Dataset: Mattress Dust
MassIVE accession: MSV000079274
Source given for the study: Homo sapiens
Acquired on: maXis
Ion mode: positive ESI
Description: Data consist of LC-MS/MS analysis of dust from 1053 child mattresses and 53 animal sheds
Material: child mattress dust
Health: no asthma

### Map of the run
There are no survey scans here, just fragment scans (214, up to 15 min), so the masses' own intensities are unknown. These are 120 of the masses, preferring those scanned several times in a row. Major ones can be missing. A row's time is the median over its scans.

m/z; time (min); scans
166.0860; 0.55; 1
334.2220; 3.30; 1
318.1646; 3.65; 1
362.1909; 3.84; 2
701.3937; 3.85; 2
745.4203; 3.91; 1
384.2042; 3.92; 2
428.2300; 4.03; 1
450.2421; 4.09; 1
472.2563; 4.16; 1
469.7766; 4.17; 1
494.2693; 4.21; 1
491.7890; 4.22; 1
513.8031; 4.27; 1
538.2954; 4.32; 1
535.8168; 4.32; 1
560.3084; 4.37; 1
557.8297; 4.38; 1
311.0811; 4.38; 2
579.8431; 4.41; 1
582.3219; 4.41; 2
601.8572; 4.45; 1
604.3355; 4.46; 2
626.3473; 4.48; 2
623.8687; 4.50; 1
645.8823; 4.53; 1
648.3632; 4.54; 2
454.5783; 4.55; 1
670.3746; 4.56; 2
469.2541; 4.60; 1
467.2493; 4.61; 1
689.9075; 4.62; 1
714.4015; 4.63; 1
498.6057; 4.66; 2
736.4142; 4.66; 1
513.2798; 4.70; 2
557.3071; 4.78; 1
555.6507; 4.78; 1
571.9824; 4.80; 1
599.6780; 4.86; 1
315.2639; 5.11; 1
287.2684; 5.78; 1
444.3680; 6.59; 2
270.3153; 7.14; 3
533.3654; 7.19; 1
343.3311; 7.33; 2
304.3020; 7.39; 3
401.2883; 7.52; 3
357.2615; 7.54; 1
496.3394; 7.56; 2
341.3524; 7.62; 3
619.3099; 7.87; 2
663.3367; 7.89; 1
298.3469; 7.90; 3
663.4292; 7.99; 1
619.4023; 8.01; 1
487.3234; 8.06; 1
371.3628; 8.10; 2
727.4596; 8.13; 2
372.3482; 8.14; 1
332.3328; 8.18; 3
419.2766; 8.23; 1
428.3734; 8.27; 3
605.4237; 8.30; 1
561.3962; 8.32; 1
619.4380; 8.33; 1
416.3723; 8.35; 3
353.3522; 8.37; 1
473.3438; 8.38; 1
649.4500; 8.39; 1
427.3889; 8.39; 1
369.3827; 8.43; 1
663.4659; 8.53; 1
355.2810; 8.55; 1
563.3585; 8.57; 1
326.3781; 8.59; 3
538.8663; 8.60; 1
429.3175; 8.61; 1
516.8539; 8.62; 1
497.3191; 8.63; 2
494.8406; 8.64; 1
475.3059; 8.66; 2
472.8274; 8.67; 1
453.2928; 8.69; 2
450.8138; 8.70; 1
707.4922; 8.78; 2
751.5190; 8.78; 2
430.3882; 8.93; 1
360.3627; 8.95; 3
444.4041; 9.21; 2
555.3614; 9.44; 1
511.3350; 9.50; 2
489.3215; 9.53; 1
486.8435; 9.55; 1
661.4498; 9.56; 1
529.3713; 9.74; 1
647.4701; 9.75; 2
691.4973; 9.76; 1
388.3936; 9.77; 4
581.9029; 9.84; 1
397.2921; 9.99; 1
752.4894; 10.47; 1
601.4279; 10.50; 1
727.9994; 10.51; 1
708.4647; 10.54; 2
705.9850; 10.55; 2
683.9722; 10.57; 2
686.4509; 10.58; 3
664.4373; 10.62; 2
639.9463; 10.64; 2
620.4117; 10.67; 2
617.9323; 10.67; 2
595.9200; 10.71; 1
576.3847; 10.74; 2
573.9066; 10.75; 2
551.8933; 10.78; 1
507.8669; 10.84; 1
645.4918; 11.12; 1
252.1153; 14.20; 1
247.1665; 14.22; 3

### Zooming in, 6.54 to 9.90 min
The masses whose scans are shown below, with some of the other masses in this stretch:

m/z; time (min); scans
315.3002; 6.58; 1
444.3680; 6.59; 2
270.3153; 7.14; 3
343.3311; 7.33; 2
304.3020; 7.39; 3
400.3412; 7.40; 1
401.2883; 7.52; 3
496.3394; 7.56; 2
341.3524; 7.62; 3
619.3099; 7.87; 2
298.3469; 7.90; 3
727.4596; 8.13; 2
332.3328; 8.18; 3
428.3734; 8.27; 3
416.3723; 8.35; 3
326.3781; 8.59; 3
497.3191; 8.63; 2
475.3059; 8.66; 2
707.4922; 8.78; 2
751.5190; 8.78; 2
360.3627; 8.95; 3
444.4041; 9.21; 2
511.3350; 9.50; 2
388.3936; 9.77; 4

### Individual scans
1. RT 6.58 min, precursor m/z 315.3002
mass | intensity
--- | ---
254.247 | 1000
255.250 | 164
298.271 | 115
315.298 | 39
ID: Likely formula C18H38N2O2 ([M+H]+, ion C18H39N2O2+).
Peaks:
- 254.247: C16H32NO+ (C2H7NO lost)
- 298.271: C18H36NO2+ (NH3 lost)
- 315.298: C18H39N2O2+ precursor

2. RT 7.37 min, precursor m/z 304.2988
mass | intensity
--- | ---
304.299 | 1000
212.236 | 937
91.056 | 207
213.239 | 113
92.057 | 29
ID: Benzododecinium, CCCCCCCCCCCC[N+](C)(C)Cc1ccccc1 or a close isomer (C21H38N, [M]+). Likely class: Benzene and substituted derivatives.
Peaks:
- 91.056: C7H7+
- 212.236: C14H30N+ (C7H8 lost)
- 304.299: C21H38N+ precursor

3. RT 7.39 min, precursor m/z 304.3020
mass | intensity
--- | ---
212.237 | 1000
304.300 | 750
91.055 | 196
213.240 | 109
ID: Benzododecinium, CCCCCCCCCCCC[N+](C)(C)Cc1ccccc1 or a close isomer (C21H38N, [M]+). Likely class: Benzene and substituted derivatives.
Peaks:
- 91.055: C7H7+
- 212.237: C14H30N+ (C7H8 lost)
- 304.300: C21H38N+ precursor

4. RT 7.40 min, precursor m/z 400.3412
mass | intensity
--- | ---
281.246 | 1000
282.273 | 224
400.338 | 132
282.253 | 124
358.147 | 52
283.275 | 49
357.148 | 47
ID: Likely formula C23H46NO4 ([M]+, ion C23H46NO4+).
Possible structures for C23H46NO4 [M]+ (probability):
- CCCCCCC=CCCCCCCCC(=O)OCC[N+](C)(CCO)CCO, p=0.25
- 2-[(3S)-3-acetyloxyhexadecanoyl]oxyethyl-trimethylazanium, CCCCCCCCCCCCCC(CC(=O)OCC[N+](C)(C)C)OC(C)=O, p=0.09
- something else, p=0.66
Peaks:
- 281.246: C18H33O2+
- 400.338: C23H46NO4+ precursor

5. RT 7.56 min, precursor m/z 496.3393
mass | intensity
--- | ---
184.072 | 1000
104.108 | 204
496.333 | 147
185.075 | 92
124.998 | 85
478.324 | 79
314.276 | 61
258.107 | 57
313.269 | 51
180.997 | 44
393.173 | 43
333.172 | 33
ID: Lipid: LPC 16:0 (C24H50NO7P, [M+H]+). The spectrum gives chain length, not branching or attachment site.
Peaks:
- 104.108: C5H14NO+
- 184.072: C5H15NO4P+
- 258.107: C8H21NO6P+
- 478.324: C24H49NO6P+ (H2O lost)

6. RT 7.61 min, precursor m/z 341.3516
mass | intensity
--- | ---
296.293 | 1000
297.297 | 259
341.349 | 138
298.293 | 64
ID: Likely formula C21H44N2O ([M+H]+, ion C21H45N2O+). Likely class: Fatty Acyls.
Possible structures for C21H44N2O [M+H]+ (probability):
- N-[3-(dimethylamino)propyl]hexadecanamide, CCCCCCCCCCCCCCCC(=O)NCCCN(C)C, p=0.48
- N-[2-(dimethylamino)ethyl]heptadecanamide, CCCCCCCCCCCCCCCCC(=O)NCCN(C)C, p=0.03
- something else, p=0.49
Peaks:
- 296.293: C19H38NO+ (C2H7N lost)
- 341.349: C21H45N2O+ precursor

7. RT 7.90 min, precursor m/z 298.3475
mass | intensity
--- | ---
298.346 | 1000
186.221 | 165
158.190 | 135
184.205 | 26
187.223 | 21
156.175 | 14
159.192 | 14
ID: Ion formula C20H44N+; adduct and structure open. Likely class: Organonitrogen compounds.
Peaks:
- 156.175: C10H22N+
- 158.190: C10H24N+
- 184.205: C12H26N+
- 186.221: C12H28N+
- 298.346: C20H44N+ precursor

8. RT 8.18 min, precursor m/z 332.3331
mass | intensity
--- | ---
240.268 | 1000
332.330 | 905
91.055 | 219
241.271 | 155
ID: Benzyl-dimethyl-tetradecylammonium, CCCCCCCCCCCCCC[N+](C)(C)Cc1ccccc1 or a close isomer (C23H42N, [M]+). Likely class: Benzene and substituted derivatives.
Peaks:
- 91.055: C7H7+
- 240.268: C16H34N+ (C7H8 lost)
- 332.330: C23H42N+ precursor

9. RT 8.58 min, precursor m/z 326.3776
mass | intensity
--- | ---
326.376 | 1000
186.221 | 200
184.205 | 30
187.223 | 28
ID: Didecyl-dimethylammonium, CCCCCCCCCC[N+](C)(C)CCCCCCCCCC or a close isomer (C22H48N, [M]+). Likely class: Organonitrogen compounds.
Peaks:
- 184.205: C12H26N+
- 186.221: C12H28N+
- 326.376: C22H48N+ precursor

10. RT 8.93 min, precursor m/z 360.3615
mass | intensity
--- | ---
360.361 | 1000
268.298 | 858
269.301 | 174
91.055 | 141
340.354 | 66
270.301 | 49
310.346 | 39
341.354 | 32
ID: Cetalkonium, CCCCCCCCCCCCCCCC[N+](C)(C)Cc1ccccc1 or a close isomer (C25H46N, [M]+). Likely class: Benzene and substituted derivatives.
Peaks:
- 91.055: C7H7+
- 268.298: C18H38N+ (C7H8 lost)
- 310.346: C21H44N+ (C4H2 lost)
- 360.361: C25H46N+ precursor

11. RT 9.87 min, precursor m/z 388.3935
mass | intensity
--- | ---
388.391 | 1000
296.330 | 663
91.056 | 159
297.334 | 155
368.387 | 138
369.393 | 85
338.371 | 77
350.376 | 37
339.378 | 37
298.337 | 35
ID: N-Benzyldimethylstearyl ammonium, CCCCCCCCCCCCCCCCCC[N+](C)(C)Cc1ccccc1 or a close isomer (C27H50N, [M]+). Likely class: Benzene and substituted derivatives.
Peaks:
- 91.056: C7H7+
- 296.330: C20H42N+ (C7H8 lost)
- 350.376: C24H48N+ (C3H2 lost)
- 388.391: C27H50N+ precursor

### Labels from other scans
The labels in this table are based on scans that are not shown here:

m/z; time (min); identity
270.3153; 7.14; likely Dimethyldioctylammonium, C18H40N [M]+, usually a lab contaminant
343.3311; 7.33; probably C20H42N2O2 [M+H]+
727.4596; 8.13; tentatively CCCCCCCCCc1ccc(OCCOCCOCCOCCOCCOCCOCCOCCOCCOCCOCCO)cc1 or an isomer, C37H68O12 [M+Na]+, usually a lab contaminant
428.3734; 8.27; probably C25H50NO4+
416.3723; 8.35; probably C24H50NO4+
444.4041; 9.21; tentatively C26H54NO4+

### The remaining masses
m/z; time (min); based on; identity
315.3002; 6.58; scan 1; probably C18H38N2O2 [M+H]+
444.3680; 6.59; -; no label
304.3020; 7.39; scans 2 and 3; Benzododecinium or an isomer, C21H38N [M]+, usually a lab contaminant
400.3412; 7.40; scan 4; probably C23H46NO4 [M]+
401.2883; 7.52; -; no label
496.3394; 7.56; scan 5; LPC 16:0, C24H50NO7P [M+H]+
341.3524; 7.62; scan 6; probably C21H44N2O [M+H]+
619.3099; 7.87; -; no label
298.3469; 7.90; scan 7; C20H44N+
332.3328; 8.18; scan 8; Benzyl-dimethyl-tetradecylammonium or an isomer, C23H42N [M]+, usually a lab contaminant
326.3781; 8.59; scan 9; Didecyl-dimethylammonium or an isomer, C22H48N [M]+, usually a lab contaminant
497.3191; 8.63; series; likely a PEG-type polymer or detergent, in a series 44.026 Da apart in neutral mass
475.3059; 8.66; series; likely a PEG-type polymer or detergent, in a series 44.026 Da apart in neutral mass
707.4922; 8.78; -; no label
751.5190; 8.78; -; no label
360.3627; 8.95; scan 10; Cetalkonium or an isomer, C25H46N [M]+, usually a lab contaminant
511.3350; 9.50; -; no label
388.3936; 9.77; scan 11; N-Benzyldimethylstearyl ammonium or an isomer, C27H50N [M]+, usually a lab contaminant